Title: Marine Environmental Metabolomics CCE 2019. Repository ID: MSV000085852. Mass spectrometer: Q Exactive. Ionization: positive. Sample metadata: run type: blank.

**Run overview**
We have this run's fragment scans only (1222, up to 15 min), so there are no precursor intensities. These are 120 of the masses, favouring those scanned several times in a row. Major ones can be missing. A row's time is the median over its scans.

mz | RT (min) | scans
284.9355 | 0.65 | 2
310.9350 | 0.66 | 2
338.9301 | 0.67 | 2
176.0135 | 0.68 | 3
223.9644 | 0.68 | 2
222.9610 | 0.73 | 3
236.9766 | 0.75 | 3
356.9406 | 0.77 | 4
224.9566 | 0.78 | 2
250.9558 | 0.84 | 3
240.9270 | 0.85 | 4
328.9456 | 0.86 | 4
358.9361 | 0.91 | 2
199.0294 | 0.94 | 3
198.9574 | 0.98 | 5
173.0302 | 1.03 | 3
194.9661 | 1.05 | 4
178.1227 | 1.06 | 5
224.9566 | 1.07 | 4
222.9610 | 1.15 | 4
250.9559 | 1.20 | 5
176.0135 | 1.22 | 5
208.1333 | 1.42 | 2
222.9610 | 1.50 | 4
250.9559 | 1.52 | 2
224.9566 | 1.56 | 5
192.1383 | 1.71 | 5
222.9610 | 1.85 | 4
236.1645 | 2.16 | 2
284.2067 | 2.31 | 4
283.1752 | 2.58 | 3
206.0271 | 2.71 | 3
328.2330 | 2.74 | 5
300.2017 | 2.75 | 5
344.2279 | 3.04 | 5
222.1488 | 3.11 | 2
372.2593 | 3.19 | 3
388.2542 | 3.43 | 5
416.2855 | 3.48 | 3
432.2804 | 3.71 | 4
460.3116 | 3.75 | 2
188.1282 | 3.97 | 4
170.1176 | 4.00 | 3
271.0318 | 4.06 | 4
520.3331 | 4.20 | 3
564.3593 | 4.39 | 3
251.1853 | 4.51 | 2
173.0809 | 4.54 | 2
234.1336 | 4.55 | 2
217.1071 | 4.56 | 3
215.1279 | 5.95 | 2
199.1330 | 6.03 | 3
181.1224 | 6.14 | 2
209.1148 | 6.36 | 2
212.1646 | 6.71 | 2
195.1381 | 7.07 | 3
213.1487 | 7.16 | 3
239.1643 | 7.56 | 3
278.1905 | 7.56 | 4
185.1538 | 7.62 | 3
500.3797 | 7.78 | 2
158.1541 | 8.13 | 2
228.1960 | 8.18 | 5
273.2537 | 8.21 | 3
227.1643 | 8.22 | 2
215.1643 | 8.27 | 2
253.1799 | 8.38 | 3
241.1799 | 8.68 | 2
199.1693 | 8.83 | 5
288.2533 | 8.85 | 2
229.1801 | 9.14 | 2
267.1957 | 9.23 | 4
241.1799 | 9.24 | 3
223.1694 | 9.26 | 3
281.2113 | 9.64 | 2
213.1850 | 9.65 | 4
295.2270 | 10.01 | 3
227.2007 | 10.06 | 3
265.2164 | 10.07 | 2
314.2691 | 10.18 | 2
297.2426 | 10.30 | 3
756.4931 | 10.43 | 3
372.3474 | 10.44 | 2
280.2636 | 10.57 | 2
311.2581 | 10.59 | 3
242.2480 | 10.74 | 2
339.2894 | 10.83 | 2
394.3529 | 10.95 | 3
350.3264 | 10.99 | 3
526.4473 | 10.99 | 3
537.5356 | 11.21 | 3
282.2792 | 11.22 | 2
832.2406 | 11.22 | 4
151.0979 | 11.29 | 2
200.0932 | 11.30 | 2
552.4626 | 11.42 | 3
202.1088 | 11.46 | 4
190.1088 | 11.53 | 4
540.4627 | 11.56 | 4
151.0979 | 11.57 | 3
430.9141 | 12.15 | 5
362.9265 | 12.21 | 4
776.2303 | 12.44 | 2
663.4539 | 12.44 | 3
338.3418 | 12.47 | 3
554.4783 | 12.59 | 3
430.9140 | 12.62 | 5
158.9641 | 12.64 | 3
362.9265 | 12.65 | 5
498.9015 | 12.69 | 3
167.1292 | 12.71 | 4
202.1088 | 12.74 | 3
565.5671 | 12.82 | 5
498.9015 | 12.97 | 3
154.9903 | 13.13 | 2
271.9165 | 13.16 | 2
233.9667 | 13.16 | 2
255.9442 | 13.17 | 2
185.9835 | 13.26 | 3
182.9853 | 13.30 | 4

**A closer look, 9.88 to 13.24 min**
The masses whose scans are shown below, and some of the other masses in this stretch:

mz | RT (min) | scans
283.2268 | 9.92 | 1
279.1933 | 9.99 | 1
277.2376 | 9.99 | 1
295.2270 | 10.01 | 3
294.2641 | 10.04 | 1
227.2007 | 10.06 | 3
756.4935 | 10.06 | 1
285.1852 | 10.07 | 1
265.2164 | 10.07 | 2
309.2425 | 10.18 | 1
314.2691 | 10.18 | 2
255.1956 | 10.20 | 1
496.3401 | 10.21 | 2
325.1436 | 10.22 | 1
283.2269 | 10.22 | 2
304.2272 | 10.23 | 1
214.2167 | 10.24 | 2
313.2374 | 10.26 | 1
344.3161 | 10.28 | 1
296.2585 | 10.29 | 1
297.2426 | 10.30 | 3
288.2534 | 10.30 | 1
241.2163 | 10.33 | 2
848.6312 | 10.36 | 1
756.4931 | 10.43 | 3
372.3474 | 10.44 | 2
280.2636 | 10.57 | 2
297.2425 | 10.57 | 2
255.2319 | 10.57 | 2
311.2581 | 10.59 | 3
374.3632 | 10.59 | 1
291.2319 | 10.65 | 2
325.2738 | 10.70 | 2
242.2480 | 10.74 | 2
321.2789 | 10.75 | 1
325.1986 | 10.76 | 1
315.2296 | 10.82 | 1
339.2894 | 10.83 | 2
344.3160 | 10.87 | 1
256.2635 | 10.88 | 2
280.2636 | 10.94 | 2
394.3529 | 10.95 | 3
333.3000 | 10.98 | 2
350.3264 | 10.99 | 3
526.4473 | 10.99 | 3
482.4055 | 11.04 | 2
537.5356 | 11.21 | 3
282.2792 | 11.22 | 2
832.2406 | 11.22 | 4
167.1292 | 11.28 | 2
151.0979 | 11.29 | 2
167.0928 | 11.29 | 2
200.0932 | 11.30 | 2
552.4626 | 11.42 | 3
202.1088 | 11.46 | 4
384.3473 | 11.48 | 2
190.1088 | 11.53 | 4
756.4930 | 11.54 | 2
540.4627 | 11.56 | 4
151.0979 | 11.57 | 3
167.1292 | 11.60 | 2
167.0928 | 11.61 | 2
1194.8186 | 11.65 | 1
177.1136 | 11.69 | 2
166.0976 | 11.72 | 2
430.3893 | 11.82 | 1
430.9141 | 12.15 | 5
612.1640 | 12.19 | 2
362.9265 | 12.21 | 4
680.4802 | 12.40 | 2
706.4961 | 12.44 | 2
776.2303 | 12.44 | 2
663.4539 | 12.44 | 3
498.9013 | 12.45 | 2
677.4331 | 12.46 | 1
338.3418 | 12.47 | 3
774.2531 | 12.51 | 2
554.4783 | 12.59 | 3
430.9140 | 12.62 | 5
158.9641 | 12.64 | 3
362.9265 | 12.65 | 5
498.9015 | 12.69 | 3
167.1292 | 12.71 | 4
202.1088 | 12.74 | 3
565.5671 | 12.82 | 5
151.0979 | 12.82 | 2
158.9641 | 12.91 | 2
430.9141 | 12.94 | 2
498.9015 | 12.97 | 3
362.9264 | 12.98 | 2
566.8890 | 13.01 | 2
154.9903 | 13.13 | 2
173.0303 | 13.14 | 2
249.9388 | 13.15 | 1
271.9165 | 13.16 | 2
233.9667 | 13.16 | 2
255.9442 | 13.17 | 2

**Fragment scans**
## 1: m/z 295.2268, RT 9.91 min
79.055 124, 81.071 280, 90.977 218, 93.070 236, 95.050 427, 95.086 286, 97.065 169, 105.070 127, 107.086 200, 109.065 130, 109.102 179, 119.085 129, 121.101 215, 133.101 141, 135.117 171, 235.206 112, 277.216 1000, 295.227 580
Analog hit: FA 18:2;O3 | [M+H-2H2O]+ | delta +2.0157 | +H2. That gives C18H31O3+. The formula is firmer than the structure.
Peaks:
79.055: C6H7+
81.071: C6H9+
93.070: C7H9+
95.050: C6H7O+
95.086: C7H11+
97.065: C6H9O+ (C12H22O2 lost)
105.070: C8H9+ (C10H22O3 lost)
107.086: C8H11+ (C10H20O3 lost)
109.065: C7H9O+ (C11H22O2 lost)
109.102: C8H13+ (C10H18O3 lost)
119.085: C9H11+ (C9H20O3 lost)
121.101: C9H13+ (C9H18O3 lost)
133.101: C10H13+ (C8H18O3 lost)
135.117: C10H15+ (C8H16O3 lost)
277.216: C18H29O2+ (H2O lost)
295.227: C18H31O3+ (precursor)

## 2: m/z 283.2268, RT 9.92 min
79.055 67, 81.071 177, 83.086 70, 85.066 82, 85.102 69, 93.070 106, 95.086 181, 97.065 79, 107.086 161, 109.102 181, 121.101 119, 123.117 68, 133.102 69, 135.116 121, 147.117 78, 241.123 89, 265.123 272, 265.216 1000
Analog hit: FA 18:2;O | [M+H]+ | delta -14.0157 | -CH2. Ion C17H31O3+, neutral C17H30O3. The link is tentative.
Peaks:
79.055: C6H7+
81.071: C6H9+
83.086: C6H11+
85.066: C5H9O+ (C12H22O2 lost)
93.070: C7H9+ (C10H22O3 lost)
95.086: C7H11+ (C10H20O3 lost)
97.065: C6H9O+ (C11H22O2 lost)
107.086: C8H11+ (C9H20O3 lost)
109.102: C8H13+ (C9H18O3 lost)
121.101: C9H13+ (C8H18O3 lost)
123.117: C9H15+ (C8H16O3 lost)
133.102: C10H13+
135.116: C10H15+ (C7H16O3 lost)
147.117: C11H15+
265.216: C17H29O2+ (H2O lost)

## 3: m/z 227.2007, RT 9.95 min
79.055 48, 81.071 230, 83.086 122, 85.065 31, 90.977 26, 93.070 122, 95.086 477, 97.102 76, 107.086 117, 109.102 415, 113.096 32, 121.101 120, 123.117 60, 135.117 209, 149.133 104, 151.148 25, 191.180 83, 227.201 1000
C14H27O2+; most likely C14H26O2 as [M+H]+. No structure assigned.
Ranked candidates for C14H26O2 [M+H]+:
0.26 14-hydroxytetradec-9-en-2-one, CC(=O)CCCCCCC=CCCCCO
0.74 not listed
Peaks:
79.055: C6H7+
81.071: C6H9+ (C8H18O2 lost)
83.086: C6H11+ (C8H16O2 lost)
85.065: C5H9O+ (C9H18O lost)
93.070: C7H9+
95.086: C7H11+ (C7H16O2 lost)
97.102: C7H13+ (C7H14O2 lost)
107.086: C8H11+
109.102: C8H13+ (C6H14O2 lost)
113.096: C7H13O+ (C7H14O lost)
121.101: C9H13+
123.117: C9H15+ (C5H12O2 lost)
149.133: C11H17+
151.148: C11H19+ (C3H8O2 lost)
191.180: C14H23+ (2 H2O lost)
227.201: C14H27O2+ (precursor)

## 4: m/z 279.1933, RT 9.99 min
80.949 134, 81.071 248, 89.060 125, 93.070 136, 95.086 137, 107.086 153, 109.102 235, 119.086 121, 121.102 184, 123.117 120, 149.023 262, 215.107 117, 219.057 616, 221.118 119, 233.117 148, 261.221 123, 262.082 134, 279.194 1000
By mass alone: 123.117 C9H15+, 109.102 C8H13+, 95.086 C7H11+, 89.060 C4H9O2+, 81.071 C6H9+.

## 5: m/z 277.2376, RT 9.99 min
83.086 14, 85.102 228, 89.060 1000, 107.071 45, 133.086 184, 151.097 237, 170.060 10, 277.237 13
The ion is C15H33O4+. Likely class: Organooxygen compounds.
Peaks:
85.102: C6H13+ (C9H20O4 lost)
107.071: C4H11O3+ (C11H22O lost)
151.097: C6H15O4+ (C9H18 lost)
277.237: C15H33O4+ (precursor)

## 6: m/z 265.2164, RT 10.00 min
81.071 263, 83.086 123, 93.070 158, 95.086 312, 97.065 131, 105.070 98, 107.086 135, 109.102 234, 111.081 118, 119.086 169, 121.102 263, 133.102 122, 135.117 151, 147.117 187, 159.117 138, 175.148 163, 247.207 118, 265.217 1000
The ion is C17H29O2+.
Peaks:
81.071: C6H9+ (C11H20O2 lost)
83.086: C6H11+ (C11H18O2 lost)
93.070: C7H9+ (C10H20O2 lost)
95.086: C7H11+ (C10H18O2 lost)
97.065: C6H9O+ (C11H20O lost)
105.070: C8H9+ (C9H20O2 lost)
107.086: C8H11+ (C9H18O2 lost)
109.102: C8H13+ (C9H16O2 lost)
111.081: C7H11O+ (C10H18O lost)
119.086: C9H11+ (C8H18O2 lost)
121.102: C9H13+ (C8H16O2 lost)
133.102: C10H13+ (C7H16O2 lost)
135.117: C10H15+ (C7H14O2 lost)
147.117: C11H15+ (C6H14O2 lost)
175.148: C13H19+ (C4H10O2 lost)
247.207: C17H27O+ (H2O lost)
265.217: C17H29O2+ (precursor)

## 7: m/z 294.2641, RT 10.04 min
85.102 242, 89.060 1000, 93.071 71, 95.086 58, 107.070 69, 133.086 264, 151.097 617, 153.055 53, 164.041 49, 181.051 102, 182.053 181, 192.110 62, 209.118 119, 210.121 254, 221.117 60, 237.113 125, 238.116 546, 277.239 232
Tentatively 2-[2-(2-nonoxyethoxy)ethoxy]ethanol, CCCCCCCCCOCCOCCOCCO (C15H32O4, [M+NH4]+). Likely class: Organooxygen compounds.
Ranked candidates for C15H32O4 [M+NH4]+:
0.56 2-[2-(2-nonoxyethoxy)ethoxy]ethanol, CCCCCCCCCOCCOCCOCCO
0.03 2-[2-[2-(7-methyloctoxy)ethoxy]ethoxy]ethanol, CC(C)CCCCCCOCCOCCOCCO
0.41 not listed
Peaks:
85.102: C6H13+
93.071: C7H9+
95.086: C7H11+
107.070: C4H11O3+ (C11H25NO lost)
151.097: C6H15O4+ (C9H21N lost)
277.239: C15H33O4+ (NH3 lost)

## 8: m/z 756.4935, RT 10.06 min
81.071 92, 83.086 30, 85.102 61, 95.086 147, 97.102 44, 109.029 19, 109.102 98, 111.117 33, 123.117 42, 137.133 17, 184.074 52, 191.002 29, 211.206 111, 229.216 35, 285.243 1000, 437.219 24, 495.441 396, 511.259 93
The fragments point to sulfoquinovosyldiacylglycerol: SQDG 14:0_14:0, C37H70O12S, [M+NH4]+.
Peaks:
81.071: C6H9+
85.102: C6H13+
95.086: C7H11+
97.102: C7H13+
109.102: C8H13+
123.117: C9H15+
211.206: C14H27O+
285.243: C17H33O3+
495.441: C31H59O4+
511.259: C23H43O10S+

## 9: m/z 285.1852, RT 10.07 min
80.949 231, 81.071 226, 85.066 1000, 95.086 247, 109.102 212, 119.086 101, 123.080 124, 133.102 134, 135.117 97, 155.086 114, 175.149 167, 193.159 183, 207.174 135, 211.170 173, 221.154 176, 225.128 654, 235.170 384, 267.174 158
The ion is C19H25O2+.
Peaks:
81.071: C6H9+
85.066: C5H9O+
95.086: C7H11+ (C12H14O2 lost)
109.102: C8H13+ (C11H12O2 lost)
119.086: C9H11+ (C10H14O2 lost)
123.080: C8H11O+ (C11H14O lost)
133.102: C10H13+ (C9H12O2 lost)
135.117: C10H15+ (C9H10O2 lost)
155.086: C12H11+ (C7H14O2 lost)
175.149: C13H19+ (C6H6O2 lost)
193.159: C13H21O+ (C6H4O lost)
221.154: C14H21O2+ (C5H4 lost)
225.128: C16H17O+ (C3H8O lost)
235.170: C15H23O2+ (C4H2 lost)
267.174: C19H23O+ (H2O lost)

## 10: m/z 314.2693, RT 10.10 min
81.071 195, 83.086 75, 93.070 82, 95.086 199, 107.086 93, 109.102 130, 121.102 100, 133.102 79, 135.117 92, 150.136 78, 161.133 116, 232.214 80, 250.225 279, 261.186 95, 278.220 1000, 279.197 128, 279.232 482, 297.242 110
C18H36NO3+; most likely C18H32O3 as [M+NH4]+. No structure assigned. Much of the strong signal is not assigned to this ion.

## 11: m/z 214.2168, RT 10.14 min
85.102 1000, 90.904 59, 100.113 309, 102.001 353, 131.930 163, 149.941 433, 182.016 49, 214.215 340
C13H28NO+; most likely C13H27NO as [M+H]+. No structure assigned.
Peaks:
85.102: C6H13+ (C7H15NO lost)
100.113: C6H14N+ (C7H14O lost)
214.215: C13H28NO+ (precursor)

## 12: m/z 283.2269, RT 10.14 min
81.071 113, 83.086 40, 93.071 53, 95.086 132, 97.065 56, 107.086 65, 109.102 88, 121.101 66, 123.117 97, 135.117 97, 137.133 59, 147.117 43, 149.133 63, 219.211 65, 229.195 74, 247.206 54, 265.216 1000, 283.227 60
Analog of FA 18:2;O; mass difference -14.0157, -CH2. That gives C17H30O3 ([M+H]+). Reads as one CH2 fewer (demethylated form or lower homolog). The formula is firmer than the structure.
Peaks:
81.071: C6H9+
83.086: C6H11+
93.071: C7H9+ (C10H22O3 lost)
95.086: C7H11+ (C10H20O3 lost)
97.065: C6H9O+ (C11H22O2 lost)
107.086: C8H11+ (C9H20O3 lost)
109.102: C8H13+ (C9H18O3 lost)
121.101: C9H13+ (C8H18O3 lost)
123.117: C9H15+ (C8H16O3 lost)
135.117: C10H15+ (C7H16O3 lost)
137.133: C10H17+ (C7H14O3 lost)
147.117: C11H15+
149.133: C11H17+ (C6H14O3 lost)
219.211: C16H27+ (CH2O2 + H2O lost)
229.195: C17H25+ (3 H2O lost)
247.206: C17H27O+ (2 H2O lost)
265.216: C17H29O2+ (H2O lost)
283.227: C17H31O3+ (precursor)

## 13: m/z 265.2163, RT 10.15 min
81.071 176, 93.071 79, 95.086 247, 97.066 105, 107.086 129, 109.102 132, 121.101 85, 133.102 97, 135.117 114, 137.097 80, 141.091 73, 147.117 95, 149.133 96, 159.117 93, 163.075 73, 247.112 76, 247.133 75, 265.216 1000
The ion is C17H29O2+.
Peaks:
81.071: C6H9+ (C11H20O2 lost)
93.071: C7H9+ (C10H20O2 lost)
95.086: C7H11+ (C10H18O2 lost)
97.066: C6H9O+ (C11H20O lost)
107.086: C8H11+ (C9H18O2 lost)
109.102: C8H13+ (C9H16O2 lost)
121.101: C9H13+ (C8H16O2 lost)
133.102: C10H13+ (C7H16O2 lost)
135.117: C10H15+ (C7H14O2 lost)
137.097: C9H13O+ (C8H16O lost)
141.091: C8H13O2+ (C9H16 lost)
147.117: C11H15+ (C6H14O2 lost)
149.133: C11H17+ (C6H12O2 lost)
265.216: C17H29O2+ (precursor)

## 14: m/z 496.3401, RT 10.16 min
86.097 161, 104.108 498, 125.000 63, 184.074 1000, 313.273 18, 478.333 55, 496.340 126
LPC 16:0, C24H50NO7P, [M+H]+; lysophosphatidylcholine by its class-specific fragments.
Peaks:
86.097: C5H12N+
104.108: C5H14NO+
125.000: C2H6O4P+
184.074: C5H15NO4P+
496.340: C24H51NO7P+ (precursor)

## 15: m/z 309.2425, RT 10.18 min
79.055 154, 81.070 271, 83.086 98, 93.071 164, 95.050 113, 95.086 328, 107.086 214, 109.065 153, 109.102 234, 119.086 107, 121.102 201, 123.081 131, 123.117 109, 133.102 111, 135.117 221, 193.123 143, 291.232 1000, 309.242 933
The ion is C19H33O3+.
Peaks:
79.055: C6H7+
81.070: C6H9+
83.086: C6H11+
93.071: C7H9+
95.050: C6H7O+
95.086: C7H11+
107.086: C8H11+
109.065: C7H9O+
109.102: C8H13+
119.086: C9H11+ (C10H22O3 lost)
121.102: C9H13+ (C10H20O3 lost)
123.081: C8H11O+ (C11H22O2 lost)
123.117: C9H15+ (C10H18O3 lost)
133.102: C10H13+ (C9H20O3 lost)
135.117: C10H15+ (C9H18O3 lost)
193.123: C12H17O2+ (C7H16O lost)
291.232: C19H31O2+ (H2O lost)
309.242: C19H33O3+ (precursor)

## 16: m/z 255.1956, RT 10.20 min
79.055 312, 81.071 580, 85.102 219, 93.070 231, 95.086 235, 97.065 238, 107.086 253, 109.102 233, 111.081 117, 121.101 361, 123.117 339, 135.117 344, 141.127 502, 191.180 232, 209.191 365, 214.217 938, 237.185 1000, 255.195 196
The ion is C15H27O3+.
Peaks:
79.055: C6H7+ (C9H20O3 lost)
81.071: C6H9+ (C9H18O3 lost)
85.102: C6H13+ (C9H14O3 lost)
93.070: C7H9+ (C8H18O3 lost)
95.086: C7H11+ (C8H16O3 lost)
97.065: C6H9O+ (C9H18O2 lost)
107.086: C8H11+ (C7H16O3 lost)
109.102: C8H13+ (C7H14O3 lost)
111.081: C7H11O+ (C8H16O2 lost)
121.101: C9H13+ (C6H14O3 lost)
123.117: C9H15+ (C6H12O3 lost)
135.117: C10H15+ (C5H12O3 lost)
141.127: C9H17O+ (C6H10O2 lost)
191.180: C14H23+ (CH2O2 + H2O lost)
209.191: C14H25O+ (CH2O2 lost)
237.185: C15H25O2+ (H2O lost)
255.195: C15H27O3+ (precursor)

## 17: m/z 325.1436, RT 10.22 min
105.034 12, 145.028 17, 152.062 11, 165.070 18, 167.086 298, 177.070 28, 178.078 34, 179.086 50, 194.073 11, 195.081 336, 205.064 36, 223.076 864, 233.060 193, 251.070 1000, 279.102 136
The ion is C20H21O4+.
Peaks:
167.086: C13H11+ (C7H10O4 lost)
179.086: C14H11+ (C6H10O4 lost)
195.081: C14H11O+ (C6H10O3 lost)
223.076: C15H11O2+ (C5H10O2 lost)
251.070: C16H11O3+ (C4H10O lost)
279.102: C18H15O3+ (C2H6O lost)

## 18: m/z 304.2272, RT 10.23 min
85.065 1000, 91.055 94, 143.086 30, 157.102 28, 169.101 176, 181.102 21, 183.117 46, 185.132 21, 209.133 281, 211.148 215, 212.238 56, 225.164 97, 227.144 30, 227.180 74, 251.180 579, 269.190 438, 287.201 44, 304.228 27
The ion is C19H30NO2+.
Peaks:
85.065: C5H9O+
91.055: C7H7+
209.133: C16H17+
211.148: C16H19+
225.164: C17H21+
227.180: C17H23+ (C2H7NO2 lost)
251.180: C19H23+ (2 H2O + NH3 lost)
269.190: C19H25O+ (H2O + NH3 lost)
287.201: C19H27O2+ (NH3 lost)
304.228: C19H30NO2+ (precursor)

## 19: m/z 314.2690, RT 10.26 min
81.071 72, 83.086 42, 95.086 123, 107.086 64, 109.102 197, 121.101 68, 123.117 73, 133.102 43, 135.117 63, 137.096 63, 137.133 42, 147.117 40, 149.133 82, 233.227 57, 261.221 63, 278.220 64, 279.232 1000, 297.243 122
C18H36NO3+; most likely C18H32O3 as [M+NH4]+. No structure assigned.
Peaks:
81.071: C6H9+
83.086: C6H11+
95.086: C7H11+
107.086: C8H11+
109.102: C8H13+
121.101: C9H13+
123.117: C9H15+ (C9H21NO3 lost)
133.102: C10H13+
135.117: C10H15+
137.096: C9H13O+
137.133: C10H17+ (C8H19NO3 lost)
147.117: C11H15+
149.133: C11H17+
233.227: C17H29+
261.221: C18H29O+ (2 H2O + NH3 lost)
279.232: C18H31O2+ (H2O + NH3 lost)
297.243: C18H33O3+ (NH3 lost)

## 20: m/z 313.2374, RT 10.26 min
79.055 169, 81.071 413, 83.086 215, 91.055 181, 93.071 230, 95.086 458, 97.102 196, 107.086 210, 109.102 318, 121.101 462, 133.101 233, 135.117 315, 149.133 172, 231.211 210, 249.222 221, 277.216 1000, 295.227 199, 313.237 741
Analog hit: FA 18:2;O3 | [M+H-H2O]+ | delta +2.0157 | +H2. Ion formula C18H33O4+. Reads as two more hydrogens (a reduced form). The formula is firmer than the structure.
Peaks:
79.055: C6H7+
81.071: C6H9+
83.086: C6H11+
91.055: C7H7+
93.071: C7H9+
95.086: C7H11+
97.102: C7H13+
107.086: C8H11+
109.102: C8H13+
121.101: C9H13+ (C9H20O4 lost)
133.101: C10H13+
135.117: C10H15+ (C8H18O4 lost)
149.133: C11H17+ (C7H16O4 lost)
231.211: C17H27+
277.216: C18H29O2+ (2 H2O lost)
295.227: C18H31O3+ (H2O lost)
313.237: C18H33O4+ (precursor)

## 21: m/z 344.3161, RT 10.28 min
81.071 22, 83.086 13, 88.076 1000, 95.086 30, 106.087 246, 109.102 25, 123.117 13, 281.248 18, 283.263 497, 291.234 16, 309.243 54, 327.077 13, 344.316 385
[M+H]+ of C20H41NO3; a weak lead is N,N-bis(2-hydroxyethyl)hexadecanamide, CCCCCCCCCCCCCCCC(=O)N(CCO)CCO or something close to it. Likely class: Fatty Acyls.
Peaks:
88.076: C4H10NO+
106.087: C4H12NO2+
283.263: C18H35O2+ (C2H7NO lost)
344.316: C20H42NO3+ (precursor)

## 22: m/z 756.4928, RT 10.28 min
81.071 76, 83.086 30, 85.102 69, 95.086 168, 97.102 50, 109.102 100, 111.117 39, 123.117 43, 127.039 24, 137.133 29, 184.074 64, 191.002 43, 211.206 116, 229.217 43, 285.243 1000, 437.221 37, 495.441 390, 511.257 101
SQDG 14:0_14:0, C37H70O12S, [M+NH4]+; sulfoquinovosyldiacylglycerol by its class-specific fragments.
Peaks:
81.071: C6H9+
85.102: C6H13+
95.086: C7H11+
97.102: C7H13+
109.102: C8H13+
123.117: C9H15+
191.002: C6H7O5S+
211.206: C14H27O+
229.217: C14H29O2+
285.243: C17H33O3+

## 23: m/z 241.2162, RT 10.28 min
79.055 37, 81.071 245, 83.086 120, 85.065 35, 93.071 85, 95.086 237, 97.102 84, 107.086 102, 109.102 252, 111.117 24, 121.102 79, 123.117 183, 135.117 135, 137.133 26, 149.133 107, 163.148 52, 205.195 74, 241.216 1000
C15H29O2+; most likely C15H28O2 as [M+H]+. No structure assigned.
Peaks:
79.055: C6H7+
81.071: C6H9+ (C9H20O2 lost)
83.086: C6H11+ (C9H18O2 lost)
85.065: C5H9O+ (C10H20O lost)
93.071: C7H9+
95.086: C7H11+ (C8H18O2 lost)
97.102: C7H13+ (C8H16O2 lost)
107.086: C8H11+
109.102: C8H13+ (C7H16O2 lost)
111.117: C8H15+ (C7H14O2 lost)
121.102: C9H13+
123.117: C9H15+ (C6H14O2 lost)
137.133: C10H17+ (C5H12O2 lost)
163.148: C12H19+
205.195: C15H25+ (2 H2O lost)
241.216: C15H29O2+ (precursor)

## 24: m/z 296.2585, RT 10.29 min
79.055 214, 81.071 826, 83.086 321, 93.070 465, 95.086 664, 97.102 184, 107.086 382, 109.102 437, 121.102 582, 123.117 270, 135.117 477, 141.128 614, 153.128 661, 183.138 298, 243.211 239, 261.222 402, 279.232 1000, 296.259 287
The ion is C18H34NO2+.
Peaks:
79.055: C6H7+
81.071: C6H9+
83.086: C6H11+
93.070: C7H9+
95.086: C7H11+
97.102: C7H13+ (C11H21NO2 lost)
107.086: C8H11+ (C10H23NO2 lost)
109.102: C8H13+ (C10H21NO2 lost)
121.102: C9H13+ (C9H21NO2 lost)
123.117: C9H15+ (C9H19NO2 lost)
135.117: C10H15+ (C8H19NO2 lost)
141.128: C9H17O+ (C9H17NO lost)
153.128: C10H17O+ (C8H17NO lost)
183.138: C11H19O2+ (C7H15N lost)
243.211: C18H27+ (2 H2O + NH3 lost)
261.222: C18H29O+ (H2O + NH3 lost)
279.232: C18H31O2+ (NH3 lost)
296.259: C18H34NO2+ (precursor)

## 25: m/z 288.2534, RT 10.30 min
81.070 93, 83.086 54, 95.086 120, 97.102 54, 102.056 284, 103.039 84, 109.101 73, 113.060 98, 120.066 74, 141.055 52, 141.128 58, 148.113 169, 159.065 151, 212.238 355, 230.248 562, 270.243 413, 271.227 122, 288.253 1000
The ion is C16H34NO3+.
Peaks:
81.070: C6H9+
83.086: C6H11+
95.086: C7H11+
97.102: C7H13+ (C9H21NO3 lost)
102.056: C4H8NO2+ (C12H26O lost)
103.039: C4H7O3+ (C12H27N lost)
109.101: C8H13+
113.060: C6H9O2+
120.066: C4H10NO3+ (C12H24 lost)
141.128: C9H17O+ (C7H17NO2 lost)
148.113: C10H14N+
212.238: C14H30N+ (C2H4O3 lost)
230.248: C14H32NO+ (C2H2O2 lost)
270.243: C16H32NO2+ (H2O lost)
271.227: C16H31O3+ (NH3 lost)
288.253: C16H34NO3+ (precursor)

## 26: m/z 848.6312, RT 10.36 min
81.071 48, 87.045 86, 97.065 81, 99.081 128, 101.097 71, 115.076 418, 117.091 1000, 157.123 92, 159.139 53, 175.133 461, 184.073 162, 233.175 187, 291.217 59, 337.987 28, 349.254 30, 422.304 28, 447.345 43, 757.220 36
[M+NH4]+ of C42H86O15, probably CC(O)COC(C)COC(C)COC(C)COC(C)COC(C)COC(C)COC(C)COC(C)COC(C)COC(C)COC(C)COC(C)COC(C)CO. Likely class: Organooxygen compounds.
Ranked candidates for C42H86O15 [M+NH4]+:
0.78 CC(O)COC(C)COC(C)COC(C)COC(C)COC(C)COC(C)COC(C)COC(C)COC(C)COC(C)COC(C)COC(C)COC(C)CO
0.22 not listed
Peaks:
81.071: C6H9+
87.045: C4H7O2+
97.065: C6H9O+
99.081: C6H11O+
101.097: C6H13O+
115.076: C6H11O2+
117.091: C6H13O2+
157.123: C9H17O2+
159.139: C9H19O2+
175.133: C9H19O3+
233.175: C12H25O4+
291.217: C15H31O5+

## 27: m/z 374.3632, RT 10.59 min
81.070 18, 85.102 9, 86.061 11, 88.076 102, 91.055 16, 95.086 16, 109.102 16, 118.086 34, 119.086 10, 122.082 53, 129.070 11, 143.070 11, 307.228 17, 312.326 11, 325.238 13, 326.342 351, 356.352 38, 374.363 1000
[M+H]+ of C22H47NO3; a weak lead is N,N-bis(2-hydroxyethyl)octadecan-1-amine oxide, CCCCCCCCCCCCCCCCCC[N+]([O-])(CCO)CCO or something close to it.
Peaks:
81.070: C6H9+
88.076: C4H10NO+
91.055: C7H7+
95.086: C7H11+
109.102: C8H13+
118.086: C5H12NO2+
122.082: C4H12NO3+
326.342: C21H44NO+ (CH4O2 lost)
374.363: C22H48NO3+ (precursor)

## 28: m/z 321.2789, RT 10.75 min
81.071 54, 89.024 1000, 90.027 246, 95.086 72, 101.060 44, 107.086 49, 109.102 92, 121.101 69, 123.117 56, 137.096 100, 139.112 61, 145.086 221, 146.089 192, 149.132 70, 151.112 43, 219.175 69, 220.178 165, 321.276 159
C21H37O2+; most likely C21H36O2 as [M+H]+. No structure assigned. Much of the strong signal is not assigned to this ion.

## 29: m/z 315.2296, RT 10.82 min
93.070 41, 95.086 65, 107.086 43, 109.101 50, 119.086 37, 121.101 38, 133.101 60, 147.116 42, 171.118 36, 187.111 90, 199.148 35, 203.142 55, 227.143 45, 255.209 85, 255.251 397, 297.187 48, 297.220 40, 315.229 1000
The ion is C19H32NaO2+. Another ion of the same compound would help confirm this.

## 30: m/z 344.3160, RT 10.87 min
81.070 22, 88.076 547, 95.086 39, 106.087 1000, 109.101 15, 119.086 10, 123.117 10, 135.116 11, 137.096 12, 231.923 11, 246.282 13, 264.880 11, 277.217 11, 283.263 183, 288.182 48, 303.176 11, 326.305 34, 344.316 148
Likely N,N-bis(2-hydroxyethyl)hexadecanamide, CCCCCCCCCCCCCCCC(=O)N(CCO)CCO or a close isomer (C20H41NO3, [M+H]+). Likely class: Fatty Acyls.
Peaks:
88.076: C4H10NO+
106.087: C4H12NO2+
283.263: C18H35O2+ (C2H7NO lost)
344.316: C20H42NO3+ (precursor)

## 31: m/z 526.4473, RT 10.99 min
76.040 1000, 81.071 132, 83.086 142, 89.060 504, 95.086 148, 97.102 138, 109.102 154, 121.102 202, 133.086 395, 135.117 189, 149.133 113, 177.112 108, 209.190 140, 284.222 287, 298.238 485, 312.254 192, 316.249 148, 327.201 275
C31H60NO5+; most likely C31H59NO5 as [M+H]+. No structure assigned. Likely class: Carboxylic acids and derivatives.
Ranked candidates for C31H59NO5 [M+H]+:
0.07 2-(8-tetradecanoyloxypentadecanoylamino)acetic acid, CCCCCCCCCCCCCC(=O)OC(CCCCCCC)CCCCCCC(=O)NCC(=O)O
0.03 CC(C)CCCCCCCCCCC(=O)OC(CCCCCCCCCC(C)C)CC(=O)NCC(=O)O (in silico)
0.90 not listed
Peaks:
76.040: C2H6NO2+
81.071: C6H9+
83.086: C6H11+
95.086: C7H11+
97.102: C7H13+
109.102: C8H13+
121.102: C9H13+
135.117: C10H15+
149.133: C11H17+
209.190: C14H25O+
284.222: C16H30NO3+
298.238: C17H32NO3+
312.254: C18H34NO3+
316.249: C17H34NO4+

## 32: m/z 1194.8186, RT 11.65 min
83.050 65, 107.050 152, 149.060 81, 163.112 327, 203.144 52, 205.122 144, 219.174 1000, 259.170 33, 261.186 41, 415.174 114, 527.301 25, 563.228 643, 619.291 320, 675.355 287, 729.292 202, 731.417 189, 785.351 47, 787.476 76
[M+NH4]+ of C73H108O12, probably Antioxidant 1010, CC(C)(C)c1cc(CCC(=O)OCC(COC(=O)CCc2cc(C(C)(C)C)c(O)c(C(C)(C)C)c2)(COC(=O)CCc2cc(C(C)(C)C)c(O)c(C(C)(C)C)c2)COC(=O)CCc2cc(C(C)(C)C)c(O)c(C(C)(C)C)c2)cc(C(C)(C)C)c1O.
Ranked candidates for C73H108O12 [M+NH4]+:
0.85 Antioxidant 1010, CC(C)(C)c1cc(CCC(=O)OCC(COC(=O)CCc2cc(C(C)(C)C)c(O)c(C(C)(C)C)c2)(COC(=O)CCc2cc(C(C)(C)C)c(O)c(C(C)(C)C)c2)COC(=O)CCc2cc(C(C)(C)C)c(O)c(C(C)(C)C)c2)cc(C(C)(C)C)c1O
0.15 not listed
Peaks:
83.050: C5H7O+
107.050: C7H7O+ hydroxybenzyl
149.060: C9H9O2+
163.112: C11H15O+
203.144: C14H19O+
205.122: C13H17O2+
219.174: C15H23O+ from *Cc1cc(C(C)(C)C)c(O)c(C(C)(C)C)c1
261.186: C17H25O2+ from *C(=O)CCc1cc(C(C)(C)C)c(O)c(C(C)(C)C)c1
675.355: C40H51O9+
729.292: C41H45O12+
731.417: C44H59O9+

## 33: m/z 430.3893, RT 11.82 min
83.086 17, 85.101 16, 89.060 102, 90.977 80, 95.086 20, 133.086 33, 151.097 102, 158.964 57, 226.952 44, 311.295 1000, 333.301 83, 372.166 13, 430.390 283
Best ion formula, uncertain: C25H52NO4+. This spectrum alone may not be enough to confirm it.
Peaks:
151.097: C6H15O4+
311.295: C20H39O2+ (C5H13NO2 lost)
333.301: C19H41O4+ (C6H11N lost)
430.390: C25H52NO4+ (precursor)

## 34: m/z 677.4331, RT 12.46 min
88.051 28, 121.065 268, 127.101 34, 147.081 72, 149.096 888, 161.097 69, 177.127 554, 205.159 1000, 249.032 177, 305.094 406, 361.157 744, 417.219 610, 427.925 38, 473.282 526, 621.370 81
C42H62O5P+; most likely C42H61O5P as [M+H]+. No structure assigned.
Ranked candidates for C42H61O5P [M+H]+:
0.18 Cc1cc(CCCOP2(=O)Oc3c(cc(C(C)(C)C)cc3C(C)(C)C)-c3cc(C(C)(C)C)cc(C(C)(C)C)c3O2)cc(C(C)(C)C)c1O
0.82 not listed
Peaks:
121.065: C8H9O+
147.081: C10H11O+
149.096: C10H13O+
161.097: C11H13O+
177.127: C12H17O+
205.159: C14H21O+
249.032: C12H10O4P+
305.094: C16H18O4P+
361.157: C20H26O4P+
417.219: C24H34O4P+
473.282: C28H42O4P+

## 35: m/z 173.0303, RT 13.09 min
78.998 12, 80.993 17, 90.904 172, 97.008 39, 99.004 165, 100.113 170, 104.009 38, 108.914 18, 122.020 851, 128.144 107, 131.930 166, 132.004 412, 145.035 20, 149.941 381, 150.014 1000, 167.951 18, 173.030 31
Unassigned.

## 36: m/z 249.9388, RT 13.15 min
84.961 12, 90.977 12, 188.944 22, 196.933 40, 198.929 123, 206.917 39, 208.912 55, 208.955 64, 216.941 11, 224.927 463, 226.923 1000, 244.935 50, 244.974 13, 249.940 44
Reads as inorganic or metal-containing ion.

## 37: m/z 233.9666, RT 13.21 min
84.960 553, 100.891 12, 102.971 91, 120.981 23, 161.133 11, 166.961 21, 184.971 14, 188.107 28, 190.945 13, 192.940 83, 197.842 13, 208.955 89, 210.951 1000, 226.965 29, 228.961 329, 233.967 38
Reads as inorganic or metal-containing ion.

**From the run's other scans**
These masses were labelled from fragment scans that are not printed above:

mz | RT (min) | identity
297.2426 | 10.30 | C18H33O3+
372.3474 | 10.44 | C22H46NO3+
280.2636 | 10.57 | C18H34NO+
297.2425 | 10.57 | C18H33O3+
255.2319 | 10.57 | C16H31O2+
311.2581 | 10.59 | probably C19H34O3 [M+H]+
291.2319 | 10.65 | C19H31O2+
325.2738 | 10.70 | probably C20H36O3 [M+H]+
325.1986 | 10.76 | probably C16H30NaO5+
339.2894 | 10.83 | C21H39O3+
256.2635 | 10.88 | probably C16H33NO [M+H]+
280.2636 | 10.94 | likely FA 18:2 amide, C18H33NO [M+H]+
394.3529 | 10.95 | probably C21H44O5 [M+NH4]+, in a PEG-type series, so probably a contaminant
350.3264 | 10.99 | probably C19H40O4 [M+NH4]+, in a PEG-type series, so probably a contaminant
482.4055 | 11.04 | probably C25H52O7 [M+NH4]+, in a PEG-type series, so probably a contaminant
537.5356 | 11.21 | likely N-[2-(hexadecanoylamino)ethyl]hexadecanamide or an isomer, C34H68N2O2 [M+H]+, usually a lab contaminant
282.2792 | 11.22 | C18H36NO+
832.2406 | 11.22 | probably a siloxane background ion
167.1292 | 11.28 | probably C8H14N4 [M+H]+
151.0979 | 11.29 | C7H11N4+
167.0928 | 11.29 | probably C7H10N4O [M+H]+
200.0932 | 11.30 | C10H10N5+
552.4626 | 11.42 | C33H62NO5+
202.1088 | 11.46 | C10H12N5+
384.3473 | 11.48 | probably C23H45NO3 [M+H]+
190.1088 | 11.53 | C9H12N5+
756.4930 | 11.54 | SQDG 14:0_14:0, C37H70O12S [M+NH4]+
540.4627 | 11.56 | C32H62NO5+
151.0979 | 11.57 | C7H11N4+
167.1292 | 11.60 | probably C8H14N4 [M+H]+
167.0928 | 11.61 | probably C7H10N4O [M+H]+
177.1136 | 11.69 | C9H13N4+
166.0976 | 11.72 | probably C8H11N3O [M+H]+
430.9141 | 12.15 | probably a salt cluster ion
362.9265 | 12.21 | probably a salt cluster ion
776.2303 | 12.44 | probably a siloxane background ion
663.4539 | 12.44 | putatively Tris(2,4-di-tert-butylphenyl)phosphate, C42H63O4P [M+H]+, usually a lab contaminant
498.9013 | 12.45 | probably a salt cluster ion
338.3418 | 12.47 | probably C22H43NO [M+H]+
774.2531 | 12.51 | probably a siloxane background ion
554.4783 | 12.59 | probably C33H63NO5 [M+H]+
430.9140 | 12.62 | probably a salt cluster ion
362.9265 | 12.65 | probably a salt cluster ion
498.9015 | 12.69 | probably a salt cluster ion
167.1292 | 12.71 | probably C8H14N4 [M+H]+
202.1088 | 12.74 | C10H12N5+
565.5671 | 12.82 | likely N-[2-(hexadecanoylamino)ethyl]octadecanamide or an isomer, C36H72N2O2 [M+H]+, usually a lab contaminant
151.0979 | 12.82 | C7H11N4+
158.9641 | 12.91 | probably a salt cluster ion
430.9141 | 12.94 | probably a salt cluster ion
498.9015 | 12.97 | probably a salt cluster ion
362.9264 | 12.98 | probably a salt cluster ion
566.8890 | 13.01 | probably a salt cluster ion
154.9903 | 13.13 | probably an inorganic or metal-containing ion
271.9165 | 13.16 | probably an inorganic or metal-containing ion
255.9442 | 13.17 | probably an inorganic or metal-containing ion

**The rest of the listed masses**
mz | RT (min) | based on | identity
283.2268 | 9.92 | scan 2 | probably C17H30O3 [M+H]+
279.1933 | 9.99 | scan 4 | unlabelled
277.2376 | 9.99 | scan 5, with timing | probably [M+H]+ of the molecule that gives 294.2641 (tentatively 2-[2-(2-nonoxyethoxy)ethoxy]ethanol), usually a lab contaminant
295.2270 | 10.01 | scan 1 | C18H31O3+
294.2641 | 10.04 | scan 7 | tentatively 2-[2-(2-nonoxyethoxy)ethoxy]ethanol, C15H32O4 [M+NH4]+, usually a lab contaminant
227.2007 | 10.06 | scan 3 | probably C14H26O2 [M+H]+
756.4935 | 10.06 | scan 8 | SQDG 14:0_14:0, C37H70O12S [M+NH4]+
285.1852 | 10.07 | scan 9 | C19H25O2+
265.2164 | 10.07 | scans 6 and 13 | C17H29O2+
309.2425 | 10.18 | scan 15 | C19H33O3+
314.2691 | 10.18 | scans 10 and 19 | probably C18H32O3 [M+NH4]+ (the spectrum may be mixed)
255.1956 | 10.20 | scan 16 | C15H27O3+
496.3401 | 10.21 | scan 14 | LPC 16:0, C24H50NO7P [M+H]+
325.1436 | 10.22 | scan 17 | C20H21O4+
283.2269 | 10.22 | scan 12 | probably C17H30O3 [M+H]+
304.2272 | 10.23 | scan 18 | C19H30NO2+
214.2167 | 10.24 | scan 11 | probably C13H27NO [M+H]+
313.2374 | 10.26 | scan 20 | C18H33O4+
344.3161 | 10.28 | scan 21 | tentatively N,N-bis(2-hydroxyethyl)hexadecanamide or an isomer, C20H41NO3 [M+H]+, usually a lab contaminant
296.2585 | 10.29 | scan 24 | C18H34NO2+
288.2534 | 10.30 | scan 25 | C16H34NO3+
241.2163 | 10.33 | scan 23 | probably C15H28O2 [M+H]+
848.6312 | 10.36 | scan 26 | likely CC(O)COC(C)COC(C)COC(C)COC(C)COC(C)COC(C)COC(C)COC(C)COC(C)COC(C)COC(C)COC(C)COC(C)CO, C42H86O15 [M+NH4]+, usually a lab contaminant
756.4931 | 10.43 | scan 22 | SQDG 14:0_14:0, C37H70O12S [M+NH4]+
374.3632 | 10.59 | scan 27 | tentatively N,N-bis(2-hydroxyethyl)octadecan-1-amine oxide or an isomer, C22H47NO3 [M+H]+, usually a lab contaminant
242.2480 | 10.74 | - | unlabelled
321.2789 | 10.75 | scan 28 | probably C21H36O2 [M+H]+ (the spectrum may be mixed)
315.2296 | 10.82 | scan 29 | probably C19H32NaO2+
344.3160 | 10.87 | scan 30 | likely N,N-bis(2-hydroxyethyl)hexadecanamide or an isomer, C20H41NO3 [M+H]+, usually a lab contaminant
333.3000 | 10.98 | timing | probably [M+H]+ of the molecule that gives 350.3264 (C19H40O4), in a PEG-type series, so probably a contaminant
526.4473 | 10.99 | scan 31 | probably C31H59NO5 [M+H]+
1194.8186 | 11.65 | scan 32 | likely Antioxidant 1010, C73H108O12 [M+NH4]+, usually a lab contaminant
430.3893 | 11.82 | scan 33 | tentatively C25H52NO4+
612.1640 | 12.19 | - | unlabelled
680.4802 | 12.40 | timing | probably [M+NH4]+ of the molecule that gives 663.4539 (putatively Tris(2,4-di-tert-butylphenyl)phosphate), usually a lab contaminant
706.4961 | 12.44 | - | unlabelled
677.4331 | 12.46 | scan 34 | probably C42H61O5P [M+H]+
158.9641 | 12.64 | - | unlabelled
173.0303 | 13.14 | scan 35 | unlabelled
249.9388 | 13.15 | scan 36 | probably an inorganic or metal-containing ion
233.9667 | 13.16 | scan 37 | probably an inorganic or metal-containing ion

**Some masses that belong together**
- At 10.04 min, 2 masses probably come from one molecule, tentatively 2-[2-(2-nonoxyethoxy)ethoxy]ethanol (C15H32O4), usually a lab contaminant: 294.2641 [M+NH4]+ and 277.2376 [M+H]+.
- At 10.99 min, 2 masses probably come from one molecule, C19H40O4, in a PEG-type series, so probably a contaminant: 350.3264 [M+NH4]+ and 333.3000 [M+H]+.
- At 12.44 min, 2 masses probably come from one molecule, putatively Tris(2,4-di-tert-butylphenyl)phosphate (C42H63O4P), usually a lab contaminant: 663.4539 [M+H]+ and 680.4802 [M+NH4]+.